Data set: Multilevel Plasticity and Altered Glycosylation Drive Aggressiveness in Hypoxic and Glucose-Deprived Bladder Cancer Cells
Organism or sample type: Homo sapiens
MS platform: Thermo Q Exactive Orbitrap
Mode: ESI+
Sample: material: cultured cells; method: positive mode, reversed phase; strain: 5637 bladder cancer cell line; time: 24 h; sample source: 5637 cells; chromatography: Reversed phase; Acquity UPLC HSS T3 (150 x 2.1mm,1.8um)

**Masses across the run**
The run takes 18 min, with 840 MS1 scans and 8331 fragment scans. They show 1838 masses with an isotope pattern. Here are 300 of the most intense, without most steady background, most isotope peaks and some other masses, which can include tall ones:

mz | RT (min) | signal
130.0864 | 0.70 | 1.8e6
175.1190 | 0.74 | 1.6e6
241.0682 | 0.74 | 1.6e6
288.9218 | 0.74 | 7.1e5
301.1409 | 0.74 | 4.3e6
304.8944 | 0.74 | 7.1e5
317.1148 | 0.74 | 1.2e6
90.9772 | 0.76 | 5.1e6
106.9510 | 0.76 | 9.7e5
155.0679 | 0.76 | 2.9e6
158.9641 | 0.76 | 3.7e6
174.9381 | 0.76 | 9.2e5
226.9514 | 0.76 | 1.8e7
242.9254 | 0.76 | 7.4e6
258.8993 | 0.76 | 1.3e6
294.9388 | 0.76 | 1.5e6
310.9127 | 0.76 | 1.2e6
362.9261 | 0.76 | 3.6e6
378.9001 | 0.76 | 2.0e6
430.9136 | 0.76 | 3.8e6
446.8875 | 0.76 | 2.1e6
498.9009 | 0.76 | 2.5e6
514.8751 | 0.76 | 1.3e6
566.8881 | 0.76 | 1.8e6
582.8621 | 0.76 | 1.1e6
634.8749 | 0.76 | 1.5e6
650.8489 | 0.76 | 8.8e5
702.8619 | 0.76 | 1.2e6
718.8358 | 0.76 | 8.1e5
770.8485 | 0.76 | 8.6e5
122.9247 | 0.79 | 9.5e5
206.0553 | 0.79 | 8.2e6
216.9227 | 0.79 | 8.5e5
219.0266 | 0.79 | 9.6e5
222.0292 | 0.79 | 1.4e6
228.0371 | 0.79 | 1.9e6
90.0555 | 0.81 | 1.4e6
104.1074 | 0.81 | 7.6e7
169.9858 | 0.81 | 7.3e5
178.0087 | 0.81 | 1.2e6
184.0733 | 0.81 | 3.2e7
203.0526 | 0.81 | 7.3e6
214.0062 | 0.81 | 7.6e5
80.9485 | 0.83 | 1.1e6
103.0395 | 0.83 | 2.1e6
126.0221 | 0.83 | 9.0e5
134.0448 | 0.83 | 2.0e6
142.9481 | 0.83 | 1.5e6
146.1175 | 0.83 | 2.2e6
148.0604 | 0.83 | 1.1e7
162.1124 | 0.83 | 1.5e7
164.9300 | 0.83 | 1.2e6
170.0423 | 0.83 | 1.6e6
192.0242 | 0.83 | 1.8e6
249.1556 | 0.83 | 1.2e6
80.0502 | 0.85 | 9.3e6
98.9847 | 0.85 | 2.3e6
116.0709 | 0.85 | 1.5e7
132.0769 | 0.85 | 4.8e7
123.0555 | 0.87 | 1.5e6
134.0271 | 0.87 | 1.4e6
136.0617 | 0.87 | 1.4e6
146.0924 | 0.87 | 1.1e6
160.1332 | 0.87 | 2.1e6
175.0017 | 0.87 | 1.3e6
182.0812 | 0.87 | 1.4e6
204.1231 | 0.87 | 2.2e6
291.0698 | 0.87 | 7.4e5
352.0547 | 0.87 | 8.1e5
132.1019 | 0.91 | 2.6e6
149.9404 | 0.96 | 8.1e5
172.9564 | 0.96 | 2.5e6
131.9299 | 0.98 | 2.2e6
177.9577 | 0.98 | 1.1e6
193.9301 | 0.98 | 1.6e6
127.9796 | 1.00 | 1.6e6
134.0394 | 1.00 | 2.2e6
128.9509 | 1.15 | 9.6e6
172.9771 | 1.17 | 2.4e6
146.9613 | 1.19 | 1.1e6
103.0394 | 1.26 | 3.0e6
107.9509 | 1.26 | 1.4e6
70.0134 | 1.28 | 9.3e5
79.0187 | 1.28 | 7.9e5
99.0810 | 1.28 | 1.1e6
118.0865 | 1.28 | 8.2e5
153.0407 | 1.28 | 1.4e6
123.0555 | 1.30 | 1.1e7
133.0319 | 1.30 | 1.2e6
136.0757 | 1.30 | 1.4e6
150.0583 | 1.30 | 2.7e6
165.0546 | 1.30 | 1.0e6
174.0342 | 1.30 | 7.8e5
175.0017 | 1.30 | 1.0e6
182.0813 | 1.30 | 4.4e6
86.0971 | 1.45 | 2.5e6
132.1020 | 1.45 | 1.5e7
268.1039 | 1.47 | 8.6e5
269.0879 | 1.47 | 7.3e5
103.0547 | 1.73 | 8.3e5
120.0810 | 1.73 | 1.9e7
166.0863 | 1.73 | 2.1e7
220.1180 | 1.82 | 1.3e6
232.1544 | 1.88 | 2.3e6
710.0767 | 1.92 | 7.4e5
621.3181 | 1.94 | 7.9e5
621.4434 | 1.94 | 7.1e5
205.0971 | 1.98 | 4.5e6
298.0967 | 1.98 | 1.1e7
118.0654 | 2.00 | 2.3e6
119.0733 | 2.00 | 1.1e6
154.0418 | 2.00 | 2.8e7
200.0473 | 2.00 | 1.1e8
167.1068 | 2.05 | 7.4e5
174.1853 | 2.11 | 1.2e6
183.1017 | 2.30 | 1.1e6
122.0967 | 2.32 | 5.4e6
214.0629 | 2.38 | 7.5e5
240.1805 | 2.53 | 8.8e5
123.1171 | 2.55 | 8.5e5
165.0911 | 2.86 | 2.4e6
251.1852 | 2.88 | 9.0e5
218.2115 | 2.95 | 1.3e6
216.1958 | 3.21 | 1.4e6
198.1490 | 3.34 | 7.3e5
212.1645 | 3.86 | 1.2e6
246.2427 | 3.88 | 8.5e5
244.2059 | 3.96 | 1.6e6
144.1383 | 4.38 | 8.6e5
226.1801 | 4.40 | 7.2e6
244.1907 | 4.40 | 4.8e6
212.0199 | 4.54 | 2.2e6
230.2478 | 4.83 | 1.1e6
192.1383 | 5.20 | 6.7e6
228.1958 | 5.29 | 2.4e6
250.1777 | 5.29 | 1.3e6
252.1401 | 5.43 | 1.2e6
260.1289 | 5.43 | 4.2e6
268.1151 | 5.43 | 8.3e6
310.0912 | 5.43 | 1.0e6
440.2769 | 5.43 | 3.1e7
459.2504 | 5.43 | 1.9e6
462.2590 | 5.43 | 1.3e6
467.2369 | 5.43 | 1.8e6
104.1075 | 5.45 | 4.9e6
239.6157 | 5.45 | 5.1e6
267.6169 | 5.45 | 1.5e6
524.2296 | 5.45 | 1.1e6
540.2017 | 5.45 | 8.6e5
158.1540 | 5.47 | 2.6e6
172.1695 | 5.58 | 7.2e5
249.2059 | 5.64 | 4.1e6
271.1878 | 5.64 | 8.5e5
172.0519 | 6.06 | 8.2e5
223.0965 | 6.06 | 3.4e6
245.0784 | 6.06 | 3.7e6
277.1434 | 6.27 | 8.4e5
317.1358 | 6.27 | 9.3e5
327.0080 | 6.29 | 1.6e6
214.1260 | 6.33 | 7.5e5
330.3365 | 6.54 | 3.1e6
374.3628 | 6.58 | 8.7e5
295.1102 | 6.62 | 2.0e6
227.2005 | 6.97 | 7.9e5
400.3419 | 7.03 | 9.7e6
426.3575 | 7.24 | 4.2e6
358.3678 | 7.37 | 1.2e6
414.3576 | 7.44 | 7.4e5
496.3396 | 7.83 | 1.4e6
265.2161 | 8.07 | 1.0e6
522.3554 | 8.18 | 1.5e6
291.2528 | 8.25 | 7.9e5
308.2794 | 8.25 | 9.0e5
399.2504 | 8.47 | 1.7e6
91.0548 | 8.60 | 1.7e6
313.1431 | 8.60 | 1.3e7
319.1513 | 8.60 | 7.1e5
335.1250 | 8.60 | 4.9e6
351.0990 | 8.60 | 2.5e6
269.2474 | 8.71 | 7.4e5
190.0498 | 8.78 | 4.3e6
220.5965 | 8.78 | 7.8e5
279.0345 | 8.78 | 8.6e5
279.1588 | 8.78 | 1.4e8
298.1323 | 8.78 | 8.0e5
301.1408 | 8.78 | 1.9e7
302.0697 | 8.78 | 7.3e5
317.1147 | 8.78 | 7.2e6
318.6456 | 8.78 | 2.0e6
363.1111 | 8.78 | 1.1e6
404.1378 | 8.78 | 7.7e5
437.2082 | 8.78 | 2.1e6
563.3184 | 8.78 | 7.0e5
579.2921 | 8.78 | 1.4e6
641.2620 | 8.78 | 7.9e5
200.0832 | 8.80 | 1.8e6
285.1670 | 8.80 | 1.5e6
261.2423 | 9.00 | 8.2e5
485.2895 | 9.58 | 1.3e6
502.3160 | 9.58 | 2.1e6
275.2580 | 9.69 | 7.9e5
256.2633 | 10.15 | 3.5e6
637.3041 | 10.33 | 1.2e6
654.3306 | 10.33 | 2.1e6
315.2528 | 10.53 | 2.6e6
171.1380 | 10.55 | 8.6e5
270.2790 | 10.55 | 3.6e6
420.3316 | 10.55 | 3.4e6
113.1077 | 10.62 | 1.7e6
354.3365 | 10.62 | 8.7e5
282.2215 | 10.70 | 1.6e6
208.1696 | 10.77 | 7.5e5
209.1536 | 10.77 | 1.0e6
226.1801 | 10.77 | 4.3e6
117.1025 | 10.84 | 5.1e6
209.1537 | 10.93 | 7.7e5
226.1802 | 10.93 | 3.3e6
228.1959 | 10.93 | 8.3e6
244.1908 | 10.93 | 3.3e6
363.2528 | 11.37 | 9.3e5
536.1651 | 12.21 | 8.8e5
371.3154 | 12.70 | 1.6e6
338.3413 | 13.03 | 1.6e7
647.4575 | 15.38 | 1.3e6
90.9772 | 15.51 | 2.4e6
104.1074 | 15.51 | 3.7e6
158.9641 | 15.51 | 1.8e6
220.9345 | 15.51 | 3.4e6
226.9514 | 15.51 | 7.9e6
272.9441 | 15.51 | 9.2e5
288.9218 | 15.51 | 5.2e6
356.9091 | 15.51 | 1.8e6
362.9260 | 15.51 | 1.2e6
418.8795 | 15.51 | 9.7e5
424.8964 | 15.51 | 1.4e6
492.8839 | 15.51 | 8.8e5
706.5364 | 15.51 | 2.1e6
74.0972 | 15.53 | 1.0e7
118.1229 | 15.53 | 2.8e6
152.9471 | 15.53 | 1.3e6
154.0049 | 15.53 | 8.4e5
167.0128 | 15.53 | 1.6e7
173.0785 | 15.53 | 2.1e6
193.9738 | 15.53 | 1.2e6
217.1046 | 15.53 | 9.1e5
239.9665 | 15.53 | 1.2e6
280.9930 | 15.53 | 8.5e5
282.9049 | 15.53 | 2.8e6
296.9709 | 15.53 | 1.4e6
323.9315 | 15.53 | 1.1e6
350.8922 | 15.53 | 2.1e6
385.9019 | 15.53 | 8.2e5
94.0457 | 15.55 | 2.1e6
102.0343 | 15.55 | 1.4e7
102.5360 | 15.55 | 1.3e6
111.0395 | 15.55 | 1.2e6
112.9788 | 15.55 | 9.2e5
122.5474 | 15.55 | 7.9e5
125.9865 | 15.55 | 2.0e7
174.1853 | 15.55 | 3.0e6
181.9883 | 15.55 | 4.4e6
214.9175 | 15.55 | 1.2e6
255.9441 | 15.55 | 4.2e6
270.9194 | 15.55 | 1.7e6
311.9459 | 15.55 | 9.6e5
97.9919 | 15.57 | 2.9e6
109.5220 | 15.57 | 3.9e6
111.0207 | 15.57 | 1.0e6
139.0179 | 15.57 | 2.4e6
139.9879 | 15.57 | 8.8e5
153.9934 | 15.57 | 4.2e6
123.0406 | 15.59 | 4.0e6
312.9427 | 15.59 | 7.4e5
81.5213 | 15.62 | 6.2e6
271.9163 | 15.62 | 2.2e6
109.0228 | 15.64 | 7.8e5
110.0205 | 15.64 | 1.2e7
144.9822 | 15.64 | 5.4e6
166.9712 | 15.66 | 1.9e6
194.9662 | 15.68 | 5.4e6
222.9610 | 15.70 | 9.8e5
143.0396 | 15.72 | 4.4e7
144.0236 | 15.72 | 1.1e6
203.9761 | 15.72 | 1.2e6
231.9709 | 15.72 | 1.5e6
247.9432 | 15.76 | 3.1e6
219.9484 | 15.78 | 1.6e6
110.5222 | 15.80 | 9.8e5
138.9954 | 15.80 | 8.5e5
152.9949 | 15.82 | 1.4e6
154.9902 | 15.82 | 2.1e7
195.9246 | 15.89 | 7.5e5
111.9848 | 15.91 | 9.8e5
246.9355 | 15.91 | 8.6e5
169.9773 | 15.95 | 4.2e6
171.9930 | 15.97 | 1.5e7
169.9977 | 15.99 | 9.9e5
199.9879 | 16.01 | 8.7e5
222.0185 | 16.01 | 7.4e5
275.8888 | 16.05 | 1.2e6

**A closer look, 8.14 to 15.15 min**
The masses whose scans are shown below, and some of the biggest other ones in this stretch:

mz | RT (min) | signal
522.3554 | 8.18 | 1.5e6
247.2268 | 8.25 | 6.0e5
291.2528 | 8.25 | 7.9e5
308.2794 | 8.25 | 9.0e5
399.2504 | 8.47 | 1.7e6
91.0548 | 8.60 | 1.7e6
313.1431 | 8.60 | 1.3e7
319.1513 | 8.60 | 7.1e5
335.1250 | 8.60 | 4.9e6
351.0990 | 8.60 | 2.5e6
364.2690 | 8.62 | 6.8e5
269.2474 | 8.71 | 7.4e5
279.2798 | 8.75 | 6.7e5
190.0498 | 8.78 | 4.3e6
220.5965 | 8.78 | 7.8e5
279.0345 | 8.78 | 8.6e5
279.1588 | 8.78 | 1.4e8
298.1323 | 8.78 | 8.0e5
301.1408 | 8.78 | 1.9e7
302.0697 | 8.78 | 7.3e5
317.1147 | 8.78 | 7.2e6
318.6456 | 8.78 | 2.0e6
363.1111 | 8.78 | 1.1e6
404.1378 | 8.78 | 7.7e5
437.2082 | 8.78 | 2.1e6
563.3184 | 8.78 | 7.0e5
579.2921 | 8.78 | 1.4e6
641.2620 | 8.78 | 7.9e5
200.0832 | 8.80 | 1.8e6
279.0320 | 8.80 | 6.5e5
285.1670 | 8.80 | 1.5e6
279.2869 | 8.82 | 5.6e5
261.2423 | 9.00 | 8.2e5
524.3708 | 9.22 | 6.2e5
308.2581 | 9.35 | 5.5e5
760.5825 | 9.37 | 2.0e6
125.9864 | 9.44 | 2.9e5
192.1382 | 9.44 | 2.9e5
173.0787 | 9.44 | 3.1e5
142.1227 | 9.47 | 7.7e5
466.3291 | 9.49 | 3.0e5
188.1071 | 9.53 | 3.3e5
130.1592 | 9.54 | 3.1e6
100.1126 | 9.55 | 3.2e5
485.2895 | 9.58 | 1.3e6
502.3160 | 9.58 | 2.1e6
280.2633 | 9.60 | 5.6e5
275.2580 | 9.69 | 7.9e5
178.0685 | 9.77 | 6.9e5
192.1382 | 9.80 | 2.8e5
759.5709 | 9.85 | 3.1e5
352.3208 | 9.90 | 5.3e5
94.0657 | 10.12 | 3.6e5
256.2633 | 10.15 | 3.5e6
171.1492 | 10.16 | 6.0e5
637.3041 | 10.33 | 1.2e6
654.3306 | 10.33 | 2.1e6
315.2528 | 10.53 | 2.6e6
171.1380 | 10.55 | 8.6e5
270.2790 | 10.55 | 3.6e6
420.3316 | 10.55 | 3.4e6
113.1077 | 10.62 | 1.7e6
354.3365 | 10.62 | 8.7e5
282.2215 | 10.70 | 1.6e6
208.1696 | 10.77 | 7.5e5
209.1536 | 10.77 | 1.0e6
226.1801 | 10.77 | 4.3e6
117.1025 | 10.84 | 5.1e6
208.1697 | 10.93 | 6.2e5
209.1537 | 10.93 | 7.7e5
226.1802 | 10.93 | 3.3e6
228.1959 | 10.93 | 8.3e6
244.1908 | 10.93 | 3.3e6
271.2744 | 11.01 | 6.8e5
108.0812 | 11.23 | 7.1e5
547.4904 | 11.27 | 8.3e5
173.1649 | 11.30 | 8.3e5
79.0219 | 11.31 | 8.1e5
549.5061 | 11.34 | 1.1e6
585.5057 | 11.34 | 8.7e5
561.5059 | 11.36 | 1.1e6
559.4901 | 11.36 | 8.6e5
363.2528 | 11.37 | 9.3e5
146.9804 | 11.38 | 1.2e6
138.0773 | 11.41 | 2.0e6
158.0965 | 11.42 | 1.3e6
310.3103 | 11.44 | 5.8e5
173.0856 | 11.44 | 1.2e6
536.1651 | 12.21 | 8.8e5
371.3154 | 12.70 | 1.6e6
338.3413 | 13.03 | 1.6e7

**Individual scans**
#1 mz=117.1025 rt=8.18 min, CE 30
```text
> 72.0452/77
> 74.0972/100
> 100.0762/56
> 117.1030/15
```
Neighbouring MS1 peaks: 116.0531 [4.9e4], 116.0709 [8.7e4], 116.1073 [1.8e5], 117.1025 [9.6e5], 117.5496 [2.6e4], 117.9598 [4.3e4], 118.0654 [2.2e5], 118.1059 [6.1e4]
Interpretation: [M+H]+ of C5H12N2O, probably 1,1-diethylurea, CCN(CC)C(N)=O. Estimated probability 0.75.
Possible structures for C5H12N2O [M+H]+ (probability): 1,1-diethylurea, CCN(CC)C(N)=O, p=0.75; other, p=0.25
Peak formulas, by exact mass: m/z 117.1030 C5H13N2O+ precursor; m/z 100.0762 C5H10NO+ (NH3 lost); m/z 74.0972 C4H12N+ (HNCO lost); m/z 72.0452 C3H6NO+ (C2H7N lost)

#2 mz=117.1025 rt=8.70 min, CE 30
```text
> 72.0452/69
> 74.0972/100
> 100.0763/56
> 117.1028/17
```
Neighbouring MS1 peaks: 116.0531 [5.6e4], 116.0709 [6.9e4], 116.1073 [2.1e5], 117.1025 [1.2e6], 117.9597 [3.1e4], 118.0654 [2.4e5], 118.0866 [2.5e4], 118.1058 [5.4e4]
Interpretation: [M+H]+ of C5H12N2O, probably 1,1-diethylurea, CCN(CC)C(N)=O. Estimated probability 0.75.
Possible structures for C5H12N2O [M+H]+ (probability): 1,1-diethylurea, CCN(CC)C(N)=O, p=0.75; other, p=0.25
Peak formulas, by exact mass: m/z 117.1028 C5H13N2O+ precursor; m/z 100.0763 C5H10NO+ (NH3 lost); m/z 74.0972 C4H12N+ (HNCO lost); m/z 72.0452 C3H6NO+ (C2H7N lost)

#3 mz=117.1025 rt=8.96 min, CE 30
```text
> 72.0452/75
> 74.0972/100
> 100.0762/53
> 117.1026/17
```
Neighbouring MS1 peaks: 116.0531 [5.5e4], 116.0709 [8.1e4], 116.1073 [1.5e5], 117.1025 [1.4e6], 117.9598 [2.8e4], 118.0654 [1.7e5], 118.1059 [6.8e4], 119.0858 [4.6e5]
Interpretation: [M+H]+ of C5H12N2O, probably 1,1-diethylurea, CCN(CC)C(N)=O. Estimated probability 0.75.
Possible structures for C5H12N2O [M+H]+ (probability): 1,1-diethylurea, CCN(CC)C(N)=O, p=0.75; other, p=0.25
Peak formulas, by exact mass: m/z 117.1026 C5H13N2O+ precursor; m/z 100.0762 C5H10NO+ (NH3 lost); m/z 74.0972 C4H12N+ (HNCO lost); m/z 72.0452 C3H6NO+ (C2H7N lost)

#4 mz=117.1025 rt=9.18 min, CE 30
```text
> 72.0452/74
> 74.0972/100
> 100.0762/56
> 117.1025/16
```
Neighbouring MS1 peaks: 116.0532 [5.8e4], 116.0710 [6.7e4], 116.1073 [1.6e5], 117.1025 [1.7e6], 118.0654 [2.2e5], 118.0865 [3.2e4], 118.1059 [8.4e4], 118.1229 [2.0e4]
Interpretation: [M+H]+ of C5H12N2O, probably 1,1-diethylurea, CCN(CC)C(N)=O. Estimated probability 0.75.
Possible structures for C5H12N2O [M+H]+ (probability): 1,1-diethylurea, CCN(CC)C(N)=O, p=0.75; other, p=0.25
Peak formulas, by exact mass: m/z 117.1025 C5H13N2O+ precursor; m/z 100.0762 C5H10NO+ (NH3 lost); m/z 74.0972 C4H12N+ (HNCO lost); m/z 72.0452 C3H6NO+ (C2H7N lost)

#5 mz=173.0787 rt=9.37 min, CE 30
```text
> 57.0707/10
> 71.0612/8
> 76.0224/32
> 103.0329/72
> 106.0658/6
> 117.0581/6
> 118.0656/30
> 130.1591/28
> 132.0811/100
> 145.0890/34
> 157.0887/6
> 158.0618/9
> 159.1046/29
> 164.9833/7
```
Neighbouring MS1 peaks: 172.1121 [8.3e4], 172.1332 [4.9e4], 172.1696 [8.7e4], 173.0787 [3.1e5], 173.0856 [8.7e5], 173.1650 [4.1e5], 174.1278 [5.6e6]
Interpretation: Low-mass fragments fit 106.0658 C7H8N+, 71.0612 C3H7N2+, 57.0707 C4H9+. No formula scored well. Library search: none. The spectrum may be mixed.

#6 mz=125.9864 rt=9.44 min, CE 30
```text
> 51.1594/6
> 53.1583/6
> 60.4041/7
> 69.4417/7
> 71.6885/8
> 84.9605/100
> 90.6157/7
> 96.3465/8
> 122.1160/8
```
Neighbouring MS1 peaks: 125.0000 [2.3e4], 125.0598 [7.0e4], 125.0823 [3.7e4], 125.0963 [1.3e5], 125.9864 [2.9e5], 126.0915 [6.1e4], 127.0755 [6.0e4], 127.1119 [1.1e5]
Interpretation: Likely inorganic or metal-containing ion. This scan alone may not settle the call. Estimated probability 0.78.

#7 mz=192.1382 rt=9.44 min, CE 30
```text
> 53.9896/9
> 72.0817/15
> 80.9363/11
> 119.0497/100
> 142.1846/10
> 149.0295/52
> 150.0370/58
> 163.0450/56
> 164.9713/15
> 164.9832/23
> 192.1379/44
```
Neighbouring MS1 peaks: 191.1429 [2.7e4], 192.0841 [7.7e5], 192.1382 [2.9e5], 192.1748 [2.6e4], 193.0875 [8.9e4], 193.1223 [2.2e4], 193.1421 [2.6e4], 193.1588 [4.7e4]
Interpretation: Tentatively DEET, CCN(CC)C(=O)c1cccc(C)c1 or a related isomer (C12H17NO, [M+H]+). The spectrum may be mixed.

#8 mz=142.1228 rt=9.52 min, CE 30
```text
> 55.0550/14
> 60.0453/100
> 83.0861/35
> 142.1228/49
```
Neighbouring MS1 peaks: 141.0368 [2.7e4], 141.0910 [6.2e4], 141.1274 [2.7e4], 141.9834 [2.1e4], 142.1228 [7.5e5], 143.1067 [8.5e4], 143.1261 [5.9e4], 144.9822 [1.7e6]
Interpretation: Likely formula C8H15NO ([M+H]+, ion C8H16NO+). Estimated probability 0.92.
Possible structures for C8H15NO [M+H]+ (probability): N-Cyclohexylacetamide, CC(=O)NC1CCCCC1, p=0.47; other, p=0.53
Peak formulas, by exact mass: m/z 142.1228 C8H16NO+ precursor; m/z 83.0861 C6H11+ (C2H5NO lost); m/z 60.0453 C2H6NO+ (C6H10 lost); m/z 55.0550 C4H7+ (C4H9NO lost)

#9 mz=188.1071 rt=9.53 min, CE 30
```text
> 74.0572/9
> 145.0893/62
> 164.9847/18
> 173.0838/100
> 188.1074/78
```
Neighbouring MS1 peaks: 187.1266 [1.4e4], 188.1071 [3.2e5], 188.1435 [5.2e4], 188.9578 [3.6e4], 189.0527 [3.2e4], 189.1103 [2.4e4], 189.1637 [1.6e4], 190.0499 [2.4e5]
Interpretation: Ion formula C12H14NO+; adduct and structure open. Estimated probability 0.96.
Peak formulas, by exact mass: m/z 188.1074 C12H14NO+ precursor; m/z 173.0838 C11H11NO+•; m/z 145.0893 C10H11N+•

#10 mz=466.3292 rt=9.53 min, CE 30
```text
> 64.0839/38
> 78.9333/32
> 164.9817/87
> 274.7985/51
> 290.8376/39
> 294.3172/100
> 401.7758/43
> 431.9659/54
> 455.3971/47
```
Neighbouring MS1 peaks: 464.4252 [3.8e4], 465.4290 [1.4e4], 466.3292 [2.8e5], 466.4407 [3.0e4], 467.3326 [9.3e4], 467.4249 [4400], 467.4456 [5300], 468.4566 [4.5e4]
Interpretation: Tentative composition C23H49NO6P+. Some main peaks are unassigned, so the spectrum may be mixed.

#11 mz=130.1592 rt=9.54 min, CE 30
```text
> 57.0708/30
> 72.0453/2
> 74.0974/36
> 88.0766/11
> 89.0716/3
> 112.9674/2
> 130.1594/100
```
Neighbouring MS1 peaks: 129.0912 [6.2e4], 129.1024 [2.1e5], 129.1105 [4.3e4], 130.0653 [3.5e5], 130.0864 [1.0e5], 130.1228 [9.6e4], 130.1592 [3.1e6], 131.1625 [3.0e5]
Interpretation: Ion formula C8H20N+; adduct and structure open. Estimated probability 0.99.
Peak formulas, by exact mass: m/z 130.1594 C8H20N+ precursor; m/z 74.0974 C4H12N+ (C4H8 lost); m/z 57.0708 C4H9+ (C4H11N lost)

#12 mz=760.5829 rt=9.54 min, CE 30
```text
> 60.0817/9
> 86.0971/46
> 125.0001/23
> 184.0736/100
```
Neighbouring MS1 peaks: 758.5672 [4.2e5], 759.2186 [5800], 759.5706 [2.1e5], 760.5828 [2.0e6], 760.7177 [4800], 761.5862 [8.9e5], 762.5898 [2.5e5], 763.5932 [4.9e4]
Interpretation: Lipid: PC 34:1 (C42H82NO8P, [M+H]+).
Peak formulas, by exact mass: m/z 184.0736 C5H15NO4P+; m/z 125.0001 C2H6O4P+; m/z 86.0971 C5H12N+; m/z 60.0817 C3H10N+

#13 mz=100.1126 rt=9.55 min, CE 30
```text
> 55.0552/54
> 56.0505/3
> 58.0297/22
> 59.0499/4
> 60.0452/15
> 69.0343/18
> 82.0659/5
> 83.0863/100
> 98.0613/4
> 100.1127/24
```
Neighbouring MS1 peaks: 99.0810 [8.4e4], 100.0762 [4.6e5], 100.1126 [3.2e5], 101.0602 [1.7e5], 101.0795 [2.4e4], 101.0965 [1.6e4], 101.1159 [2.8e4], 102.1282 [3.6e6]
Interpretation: [M+H]+ of Cyclohexylamine (C6H13N); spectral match. NC1CCCCC1.
Peak formulas, by exact mass: m/z 100.1127 C6H14N+ precursor; m/z 83.0863 C6H11+ (NH3 lost); m/z 55.0552 C4H7+ (C2H7N lost)

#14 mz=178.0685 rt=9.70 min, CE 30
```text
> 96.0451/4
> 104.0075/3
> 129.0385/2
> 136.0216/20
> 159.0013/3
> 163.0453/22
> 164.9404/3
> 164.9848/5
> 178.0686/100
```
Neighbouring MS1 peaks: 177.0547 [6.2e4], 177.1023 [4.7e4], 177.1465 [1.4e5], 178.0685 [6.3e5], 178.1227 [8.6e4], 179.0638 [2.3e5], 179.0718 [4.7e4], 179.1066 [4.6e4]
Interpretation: Ion formula C10H12NS+; adduct and structure open. This scan alone may not settle the call. Estimated probability 0.97.
Peak formulas, by exact mass: m/z 178.0686 C10H12NS+ precursor; m/z 163.0453 C9H9NS+•; m/z 136.0216 C7H6NS+ (C3H6 lost)

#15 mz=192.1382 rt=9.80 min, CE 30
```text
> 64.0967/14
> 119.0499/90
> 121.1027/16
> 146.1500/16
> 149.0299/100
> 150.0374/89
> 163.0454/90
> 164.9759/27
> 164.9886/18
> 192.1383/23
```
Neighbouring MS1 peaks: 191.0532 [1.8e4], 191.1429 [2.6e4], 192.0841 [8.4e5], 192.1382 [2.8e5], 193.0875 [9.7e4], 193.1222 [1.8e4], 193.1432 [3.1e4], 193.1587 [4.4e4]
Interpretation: Ion formula C12H18NO+; adduct and structure open. The spectrum may be mixed.

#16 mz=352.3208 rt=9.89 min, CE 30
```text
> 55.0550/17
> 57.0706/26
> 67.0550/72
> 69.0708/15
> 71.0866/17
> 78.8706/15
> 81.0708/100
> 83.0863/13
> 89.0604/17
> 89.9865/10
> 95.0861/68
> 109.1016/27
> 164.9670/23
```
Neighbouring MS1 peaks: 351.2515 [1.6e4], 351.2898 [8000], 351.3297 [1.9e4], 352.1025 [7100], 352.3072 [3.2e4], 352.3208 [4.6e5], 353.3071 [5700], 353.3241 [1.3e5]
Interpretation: Ion formula C22H42NO2+; adduct and structure open. Estimated probability 1.00.
Peak formulas, by exact mass: m/z 109.1016 C8H13+; m/z 95.0861 C7H11+; m/z 83.0863 C6H11+; m/z 81.0708 C6H9+; m/z 71.0866 C5H11+; m/z 69.0708 C5H9+; m/z 67.0550 C5H7+; m/z 57.0706 C4H9+; m/z 55.0550 C4H7+

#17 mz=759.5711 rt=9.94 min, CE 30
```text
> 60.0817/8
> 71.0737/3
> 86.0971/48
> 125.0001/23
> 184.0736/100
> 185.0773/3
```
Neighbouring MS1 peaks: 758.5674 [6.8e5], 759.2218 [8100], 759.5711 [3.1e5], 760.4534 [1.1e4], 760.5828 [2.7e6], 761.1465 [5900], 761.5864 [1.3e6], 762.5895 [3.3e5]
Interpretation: A weak lead: PC 34:2, C42H80NO8P, [M+H]+. What was isolated is the M+1 isotope of that ion. Estimated probability 0.63.

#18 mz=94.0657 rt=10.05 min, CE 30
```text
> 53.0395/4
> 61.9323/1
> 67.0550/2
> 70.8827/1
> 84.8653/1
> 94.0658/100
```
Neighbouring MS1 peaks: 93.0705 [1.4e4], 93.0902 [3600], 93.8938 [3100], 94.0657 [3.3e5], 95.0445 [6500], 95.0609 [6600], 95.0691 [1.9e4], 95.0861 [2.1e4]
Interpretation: Neutral losses: HCN to 67.0550. Low-mass fragments fit 67.0550 C5H7+, 53.0395 C4H5+. No formula scored well. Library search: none.

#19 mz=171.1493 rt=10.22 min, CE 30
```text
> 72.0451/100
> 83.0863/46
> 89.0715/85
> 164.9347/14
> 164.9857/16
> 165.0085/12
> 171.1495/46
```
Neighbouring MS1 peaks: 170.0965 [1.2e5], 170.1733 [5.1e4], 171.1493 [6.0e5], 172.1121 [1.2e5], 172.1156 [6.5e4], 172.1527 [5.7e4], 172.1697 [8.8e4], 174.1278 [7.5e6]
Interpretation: Likely formula C9H18N2O ([M+H]+, ion C9H19N2O+). Estimated probability 0.88.
Possible structures for C9H18N2O [M+H]+ (probability): 3-Cyclohexyl-1,1-dimethylurea, CN(C)C(=O)NC1CCCCC1, p=0.17; other, p=0.83
Peak formulas, by exact mass: m/z 171.1495 C9H19N2O+ precursor; m/z 89.0715 C3H9N2O+ (C6H10 lost); m/z 83.0863 C6H11+ (C3H8N2O lost); m/z 72.0451 C3H6NO+ (C6H13N lost)

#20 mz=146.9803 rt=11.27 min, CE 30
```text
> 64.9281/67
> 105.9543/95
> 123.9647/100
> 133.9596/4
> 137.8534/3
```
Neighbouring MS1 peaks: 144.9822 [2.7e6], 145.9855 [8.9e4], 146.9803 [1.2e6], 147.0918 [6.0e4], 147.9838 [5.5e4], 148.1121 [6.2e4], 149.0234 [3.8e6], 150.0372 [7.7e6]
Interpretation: Likely inorganic or metal-containing ion. Estimated probability 0.80.

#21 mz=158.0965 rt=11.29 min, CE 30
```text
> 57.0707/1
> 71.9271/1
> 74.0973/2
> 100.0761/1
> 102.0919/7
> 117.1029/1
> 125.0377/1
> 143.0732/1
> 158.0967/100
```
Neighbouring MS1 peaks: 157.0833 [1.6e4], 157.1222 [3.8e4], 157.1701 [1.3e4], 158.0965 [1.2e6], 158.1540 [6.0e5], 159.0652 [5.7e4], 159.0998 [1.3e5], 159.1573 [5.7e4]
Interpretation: Tentative composition C11H12N+. This scan alone may not settle the call.

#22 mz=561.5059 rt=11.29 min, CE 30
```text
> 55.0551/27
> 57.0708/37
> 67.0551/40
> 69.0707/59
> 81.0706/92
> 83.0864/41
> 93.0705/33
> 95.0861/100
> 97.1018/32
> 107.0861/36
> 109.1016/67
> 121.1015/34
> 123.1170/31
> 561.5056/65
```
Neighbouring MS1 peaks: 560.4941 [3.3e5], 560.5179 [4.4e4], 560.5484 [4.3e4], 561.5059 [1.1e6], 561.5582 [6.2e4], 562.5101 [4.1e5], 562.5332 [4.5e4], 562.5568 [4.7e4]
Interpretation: Tentative formulas, best first: C37H69OS+, score 0.51. If C37H69OS+: fragment formulas: 123.1170 C9H15+, 121.1015 C9H13+, 109.1016 C8H13+, 107.0861 C8H11+, 97.1018 C7H13+, 95.0861 C7H11+, 93.0705 C7H9+, 83.0864 C6H11+, 81.0706 C6H9+, 69.0707 C5H9+, 67.0551 C5H7+, 57.0708 C4H9+, 55.0551 C4H7+. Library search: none.

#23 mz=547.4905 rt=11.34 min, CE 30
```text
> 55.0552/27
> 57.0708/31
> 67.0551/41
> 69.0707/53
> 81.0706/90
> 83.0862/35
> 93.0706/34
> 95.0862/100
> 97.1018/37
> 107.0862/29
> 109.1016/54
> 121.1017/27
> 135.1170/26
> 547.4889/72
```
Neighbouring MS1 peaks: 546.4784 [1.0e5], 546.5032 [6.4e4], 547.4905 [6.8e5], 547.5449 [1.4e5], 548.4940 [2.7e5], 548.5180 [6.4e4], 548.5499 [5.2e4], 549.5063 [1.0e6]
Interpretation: Low-mass fragments fit 135.1170 C10H15+, 121.1017 C9H13+, 109.1016 C8H13+, 107.0862 C8H11+, 97.1018 C7H13+, 95.0862 C7H11+, 93.0706 C7H9+, 83.0862 C6H11+, 81.0706 C6H9+, 69.0707 C5H9+, 67.0551 C5H7+, 57.0708 C4H9+, 55.0552 C4H7+. Tentative formulas, best first: C36H67OS+, score 0.42. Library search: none.

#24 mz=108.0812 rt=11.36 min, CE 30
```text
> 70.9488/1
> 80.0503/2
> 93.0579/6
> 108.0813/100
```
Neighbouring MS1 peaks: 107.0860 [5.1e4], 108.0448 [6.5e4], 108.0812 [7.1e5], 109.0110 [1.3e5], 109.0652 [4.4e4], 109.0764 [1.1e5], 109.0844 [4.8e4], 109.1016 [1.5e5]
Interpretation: Tentative composition C7H10N+. Estimated probability 0.78.
Possible structures for C7H9N [M+H]+ (probability): 3-ethylpyridine, CCc1cccnc1, p=0.11; 4-Methylaniline, Cc1ccc(N)cc1, p=0.08; N-Methylaniline, CNc1ccccc1, p=0.04; 2-ethylpyridine, CCc1ccccn1, p=0.04; other, p=0.73
Peak formulas, by exact mass: m/z 108.0813 C7H10N+ precursor; m/z 93.0579 C6H7N+•; m/z 80.0503 C5H6N+ (C2H4 lost)

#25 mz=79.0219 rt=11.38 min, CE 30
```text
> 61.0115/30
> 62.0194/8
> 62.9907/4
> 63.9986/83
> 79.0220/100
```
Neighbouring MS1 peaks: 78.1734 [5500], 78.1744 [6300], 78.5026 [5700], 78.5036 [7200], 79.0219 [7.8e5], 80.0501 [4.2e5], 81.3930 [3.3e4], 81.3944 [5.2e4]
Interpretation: Tentative composition C2H7OS+. Estimated probability 0.90.
Possible structures for C2H6OS [M+H]+ (probability): Dimethyl sulfoxide, C[S+](C)[O-], p=0.41; 2-Mercaptoethanol, OCCS, p=0.04; other, p=0.55
Peak formulas, by exact mass: m/z 79.0220 C2H7OS+ precursor; m/z 62.9907 CH3OS+ (CH4 lost); m/z 61.0115 C2H5S+ (H2O lost)

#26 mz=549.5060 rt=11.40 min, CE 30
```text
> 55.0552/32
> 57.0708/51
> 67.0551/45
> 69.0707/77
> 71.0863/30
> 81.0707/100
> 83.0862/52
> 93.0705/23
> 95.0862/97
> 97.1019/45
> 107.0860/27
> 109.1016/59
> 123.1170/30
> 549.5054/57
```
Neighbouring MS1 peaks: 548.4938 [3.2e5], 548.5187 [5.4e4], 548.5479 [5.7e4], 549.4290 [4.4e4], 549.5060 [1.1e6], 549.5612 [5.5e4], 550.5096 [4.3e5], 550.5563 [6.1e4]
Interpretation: Low-mass fragments fit 123.1170 C9H15+, 109.1016 C8H13+, 107.0860 C8H11+, 97.1019 C7H13+, 95.0862 C7H11+, 93.0705 C7H9+, 83.0862 C6H11+, 81.0707 C6H9+, 71.0863 C5H11+, 69.0707 C5H9+, 67.0551 C5H7+, 57.0708 C4H9+, 55.0552 C4H7+. Tentative formulas, best first: C36H69OS+, score 0.42. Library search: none.

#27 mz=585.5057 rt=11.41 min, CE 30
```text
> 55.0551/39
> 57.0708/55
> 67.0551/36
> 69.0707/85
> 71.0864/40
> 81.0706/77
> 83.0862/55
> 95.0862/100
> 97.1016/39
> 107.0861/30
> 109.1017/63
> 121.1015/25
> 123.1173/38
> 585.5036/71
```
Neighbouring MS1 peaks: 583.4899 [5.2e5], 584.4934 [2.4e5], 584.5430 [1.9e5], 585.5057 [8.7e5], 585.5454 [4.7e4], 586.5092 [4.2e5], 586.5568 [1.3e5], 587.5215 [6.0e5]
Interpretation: Low-mass fragments fit 123.1173 C9H15+, 121.1015 C9H13+, 109.1017 C8H13+, 107.0861 C8H11+, 97.1016 C7H13+, 95.0862 C7H11+, 83.0862 C6H11+, 81.0706 C6H9+, 71.0864 C5H11+, 69.0707 C5H9+, 67.0551 C5H7+, 57.0708 C4H9+, 55.0551 C4H7+. No formula scored well. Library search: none.

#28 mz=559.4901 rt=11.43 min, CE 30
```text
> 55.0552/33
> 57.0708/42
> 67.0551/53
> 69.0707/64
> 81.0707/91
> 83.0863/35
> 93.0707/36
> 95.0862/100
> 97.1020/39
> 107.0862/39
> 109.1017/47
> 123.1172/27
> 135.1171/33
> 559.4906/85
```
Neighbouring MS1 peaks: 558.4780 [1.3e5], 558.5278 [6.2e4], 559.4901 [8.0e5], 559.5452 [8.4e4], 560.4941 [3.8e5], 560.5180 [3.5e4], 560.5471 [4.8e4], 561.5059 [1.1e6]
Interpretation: Low-mass fragments fit 135.1171 C10H15+, 123.1172 C9H15+, 109.1017 C8H13+, 107.0862 C8H11+, 97.1020 C7H13+, 95.0862 C7H11+, 93.0707 C7H9+, 83.0863 C6H11+, 81.0707 C6H9+, 69.0707 C5H9+, 67.0551 C5H7+, 57.0708 C4H9+. No formula scored well. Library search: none.

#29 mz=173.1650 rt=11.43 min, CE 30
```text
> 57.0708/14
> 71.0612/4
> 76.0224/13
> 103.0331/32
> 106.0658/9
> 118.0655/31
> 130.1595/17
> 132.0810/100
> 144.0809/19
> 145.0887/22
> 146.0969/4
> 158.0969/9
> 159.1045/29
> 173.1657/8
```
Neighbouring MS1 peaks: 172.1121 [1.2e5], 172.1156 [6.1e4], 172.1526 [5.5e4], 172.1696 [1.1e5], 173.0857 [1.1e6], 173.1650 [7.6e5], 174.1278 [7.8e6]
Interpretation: Tentative composition C9H21N2O+. This spectrum alone may not be enough to confirm it. Some main peaks are unassigned, so the spectrum may be mixed. The spectrum may be mixed.

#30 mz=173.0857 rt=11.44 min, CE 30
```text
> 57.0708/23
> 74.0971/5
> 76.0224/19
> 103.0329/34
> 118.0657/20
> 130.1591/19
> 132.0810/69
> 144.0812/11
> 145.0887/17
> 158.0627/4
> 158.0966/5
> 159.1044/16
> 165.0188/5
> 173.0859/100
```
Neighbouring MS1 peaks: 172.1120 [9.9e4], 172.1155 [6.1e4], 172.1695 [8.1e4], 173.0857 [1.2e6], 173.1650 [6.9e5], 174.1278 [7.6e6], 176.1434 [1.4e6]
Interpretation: Tentative composition C6H13N4S+.

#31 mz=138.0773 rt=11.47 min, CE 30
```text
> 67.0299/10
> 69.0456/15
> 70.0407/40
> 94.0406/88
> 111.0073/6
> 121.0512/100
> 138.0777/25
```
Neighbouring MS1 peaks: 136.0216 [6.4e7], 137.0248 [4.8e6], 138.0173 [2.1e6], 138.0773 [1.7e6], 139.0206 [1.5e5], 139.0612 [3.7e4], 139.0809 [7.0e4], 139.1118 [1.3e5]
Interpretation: Likely formula C5H7N5 ([M+H]+, ion C5H8N5+). Estimated probability 0.73. The spectrum may be mixed.
Peak formulas, by exact mass: m/z 138.0777 C5H8N5+ precursor; m/z 121.0512 C5H5N4+ (NH3 lost); m/z 94.0406 C4H4N3+ (CH4N2 lost); m/z 69.0456 C3H5N2+ (C2H3N3 lost); m/z 67.0299 C3H3N2+ (C2H5N3 lost)

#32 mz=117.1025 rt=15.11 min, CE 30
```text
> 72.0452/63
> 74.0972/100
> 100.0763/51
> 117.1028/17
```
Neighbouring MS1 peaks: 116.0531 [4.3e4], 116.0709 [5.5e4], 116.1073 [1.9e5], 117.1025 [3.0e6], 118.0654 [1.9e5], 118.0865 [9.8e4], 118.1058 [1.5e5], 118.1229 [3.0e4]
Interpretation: [M+H]+ of C5H12N2O, probably 1,1-diethylurea, CCN(CC)C(N)=O. Estimated probability 0.75. Likely class: Organic carbonic acids and derivatives.
Possible structures for C5H12N2O [M+H]+ (probability): 1,1-diethylurea, CCN(CC)C(N)=O, p=0.75; other, p=0.25
Peak formulas, by exact mass: m/z 117.1028 C5H13N2O+ precursor; m/z 100.0763 C5H10NO+ (NH3 lost); m/z 74.0972 C4H12N+ (HNCO lost); m/z 72.0452 C3H6NO+ (C2H7N lost)

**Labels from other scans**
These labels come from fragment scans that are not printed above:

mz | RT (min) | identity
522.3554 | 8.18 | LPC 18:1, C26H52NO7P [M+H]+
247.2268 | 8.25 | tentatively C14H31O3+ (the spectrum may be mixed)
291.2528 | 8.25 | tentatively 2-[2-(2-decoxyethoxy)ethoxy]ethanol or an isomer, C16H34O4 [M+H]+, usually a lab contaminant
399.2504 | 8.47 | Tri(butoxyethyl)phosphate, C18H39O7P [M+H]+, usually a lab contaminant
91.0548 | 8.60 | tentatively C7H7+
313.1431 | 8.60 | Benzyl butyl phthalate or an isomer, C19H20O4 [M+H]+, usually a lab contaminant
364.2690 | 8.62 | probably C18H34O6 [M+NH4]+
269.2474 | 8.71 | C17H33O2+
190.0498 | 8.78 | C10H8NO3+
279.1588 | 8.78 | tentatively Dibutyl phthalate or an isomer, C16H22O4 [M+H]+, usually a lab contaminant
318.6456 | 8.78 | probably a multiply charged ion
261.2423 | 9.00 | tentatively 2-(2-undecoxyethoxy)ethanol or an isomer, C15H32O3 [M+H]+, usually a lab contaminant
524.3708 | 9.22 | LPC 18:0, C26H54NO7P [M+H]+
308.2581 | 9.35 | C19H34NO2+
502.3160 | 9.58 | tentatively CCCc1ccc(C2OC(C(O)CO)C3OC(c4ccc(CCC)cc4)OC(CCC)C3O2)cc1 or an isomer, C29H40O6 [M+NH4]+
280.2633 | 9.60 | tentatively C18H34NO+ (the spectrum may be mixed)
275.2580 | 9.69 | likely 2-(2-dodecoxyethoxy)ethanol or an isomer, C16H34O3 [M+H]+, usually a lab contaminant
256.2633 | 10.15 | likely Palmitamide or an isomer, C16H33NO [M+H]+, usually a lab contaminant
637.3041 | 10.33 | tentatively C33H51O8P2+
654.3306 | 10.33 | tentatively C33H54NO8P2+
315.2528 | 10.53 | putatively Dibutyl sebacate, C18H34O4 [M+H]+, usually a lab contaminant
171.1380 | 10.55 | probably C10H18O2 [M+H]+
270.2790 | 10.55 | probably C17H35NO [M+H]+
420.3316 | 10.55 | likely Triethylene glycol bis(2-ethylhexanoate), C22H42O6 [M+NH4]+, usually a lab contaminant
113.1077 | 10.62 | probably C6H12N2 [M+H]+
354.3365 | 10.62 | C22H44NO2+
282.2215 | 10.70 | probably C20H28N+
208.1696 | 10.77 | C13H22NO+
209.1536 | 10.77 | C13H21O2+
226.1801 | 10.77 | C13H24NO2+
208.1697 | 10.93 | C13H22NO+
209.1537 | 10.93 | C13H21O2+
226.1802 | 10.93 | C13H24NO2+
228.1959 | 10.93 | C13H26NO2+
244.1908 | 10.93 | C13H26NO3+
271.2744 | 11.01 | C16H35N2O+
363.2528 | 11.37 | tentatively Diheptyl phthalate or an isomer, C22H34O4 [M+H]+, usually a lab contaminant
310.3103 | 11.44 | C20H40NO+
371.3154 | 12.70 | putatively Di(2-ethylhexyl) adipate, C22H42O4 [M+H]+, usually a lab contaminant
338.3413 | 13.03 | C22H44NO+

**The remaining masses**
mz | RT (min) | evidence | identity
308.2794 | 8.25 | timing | probably [M+NH4]+ of the molecule that gives 291.2528 (tentatively 2-[2-(2-decoxyethoxy)ethoxy]ethanol or an isomer), usually a lab contaminant
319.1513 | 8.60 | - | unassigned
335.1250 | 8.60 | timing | probably [M+Na]+ of the molecule that gives 313.1431 (Benzyl butyl phthalate or an isomer), usually a lab contaminant
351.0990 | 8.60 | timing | probably [M+K]+ of the molecule that gives 313.1431 (Benzyl butyl phthalate or an isomer), usually a lab contaminant
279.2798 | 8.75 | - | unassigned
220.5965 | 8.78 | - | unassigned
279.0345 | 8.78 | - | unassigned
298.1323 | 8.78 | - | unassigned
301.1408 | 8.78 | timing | probably [M+Na]+ of the molecule that gives 279.1588 (tentatively Dibutyl phthalate or an isomer), usually a lab contaminant
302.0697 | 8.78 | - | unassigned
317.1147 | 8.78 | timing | probably [M+K]+ of the molecule that gives 279.1588 (tentatively Dibutyl phthalate or an isomer), usually a lab contaminant
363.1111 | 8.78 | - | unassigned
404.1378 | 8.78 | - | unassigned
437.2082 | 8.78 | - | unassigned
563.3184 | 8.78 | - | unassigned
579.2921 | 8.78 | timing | probably [2M+Na]+ of the molecule that gives 279.1588 (tentatively Dibutyl phthalate or an isomer), usually a lab contaminant
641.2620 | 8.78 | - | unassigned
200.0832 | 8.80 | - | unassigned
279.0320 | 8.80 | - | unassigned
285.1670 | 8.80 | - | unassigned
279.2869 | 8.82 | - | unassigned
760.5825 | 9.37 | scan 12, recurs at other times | PC 34:1, C42H82NO8P [M+H]+ (perhaps background, or a peak's tail)
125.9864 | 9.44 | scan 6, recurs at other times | probably an inorganic or metal-containing ion (perhaps background, or a peak's tail)
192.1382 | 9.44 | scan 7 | tentatively DEET or an isomer, C12H17NO [M+H]+ (the spectrum may be mixed)
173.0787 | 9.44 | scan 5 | unassigned
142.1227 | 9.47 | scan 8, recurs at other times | probably C8H15NO [M+H]+ (perhaps background, or a peak's tail)
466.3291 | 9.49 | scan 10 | tentatively C23H49NO6P+ (the spectrum may be mixed)
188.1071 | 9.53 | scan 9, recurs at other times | C12H14NO+ (perhaps background, or a peak's tail)
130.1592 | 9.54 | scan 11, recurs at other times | C8H20N+ (perhaps background, or a peak's tail)
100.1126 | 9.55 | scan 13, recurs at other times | putatively Cyclohexylamine, C6H13N [M+H]+, usually a lab contaminant (perhaps background, or a peak's tail)
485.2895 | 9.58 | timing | probably [M+H]+ of the molecule that gives 502.3160 (C29H40O6)
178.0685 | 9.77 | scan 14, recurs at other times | probably C10H12NS+ (perhaps background, or a peak's tail)
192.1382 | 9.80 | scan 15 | probably C12H18NO+ (the spectrum may be mixed)
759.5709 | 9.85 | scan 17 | perhaps an isotope peak of C42H81NO8P+
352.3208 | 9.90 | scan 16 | C22H42NO2+
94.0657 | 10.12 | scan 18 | unassigned
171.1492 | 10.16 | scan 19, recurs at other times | probably C9H18N2O [M+H]+ (perhaps background, or a peak's tail)
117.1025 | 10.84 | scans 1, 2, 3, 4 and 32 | likely 1,1-diethylurea, C5H12N2O [M+H]+, usually a lab contaminant
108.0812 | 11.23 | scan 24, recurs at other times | tentatively C7H10N+ (perhaps background, or a peak's tail)
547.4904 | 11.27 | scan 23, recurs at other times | unassigned (perhaps background, or a peak's tail)
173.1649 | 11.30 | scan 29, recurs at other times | tentatively C9H21N2O+ (the spectrum may be mixed) (perhaps background, or a peak's tail)
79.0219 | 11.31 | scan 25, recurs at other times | tentatively C2H7OS+ (perhaps background, or a peak's tail)
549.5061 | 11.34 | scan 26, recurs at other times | unassigned (perhaps background, or a peak's tail)
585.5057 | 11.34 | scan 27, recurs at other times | unassigned (perhaps background, or a peak's tail)
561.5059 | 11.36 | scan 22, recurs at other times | unassigned (perhaps background, or a peak's tail)
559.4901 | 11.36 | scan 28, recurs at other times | unassigned (perhaps background, or a peak's tail)
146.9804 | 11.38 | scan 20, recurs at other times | probably an inorganic or metal-containing ion (perhaps background, or a peak's tail)
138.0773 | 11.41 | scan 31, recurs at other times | probably C5H7N5 [M+H]+ (the spectrum may be mixed) (perhaps background, or a peak's tail)
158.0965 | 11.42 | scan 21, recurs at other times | tentatively C11H12N+ (perhaps background, or a peak's tail)
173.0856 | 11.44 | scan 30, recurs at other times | tentatively C6H13N4S+ (perhaps background, or a peak's tail)
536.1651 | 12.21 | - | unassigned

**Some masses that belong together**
- At 8.25 min, 2 masses probably come from one molecule, tentatively 2-[2-(2-decoxyethoxy)ethoxy]ethanol or an isomer (C16H34O4), usually a lab contaminant: 291.2528 [M+H]+ and 308.2794 [M+NH4]+.
- At 8.60 min, 3 masses probably come from one molecule, Benzyl butyl phthalate or an isomer (C19H20O4), usually a lab contaminant: 313.1431 [M+H]+, 335.1250 [M+Na]+ and 351.0990 [M+K]+.
- At 8.78 min, 4 masses probably come from one molecule, tentatively Dibutyl phthalate or an isomer (C16H22O4), usually a lab contaminant: 279.1588 [M+H]+, 301.1408 [M+Na]+, 317.1147 [M+K]+ and 579.2921 [2M+Na]+.
- At 9.58 min, 2 masses probably come from one molecule, tentatively CCCc1ccc(C2OC(C(O)CO)C3OC(c4ccc(CCC)cc4)OC(CCC)C3O2)cc1 or an isomer (C29H40O6): 502.3160 [M+NH4]+ and 485.2895 [M+H]+.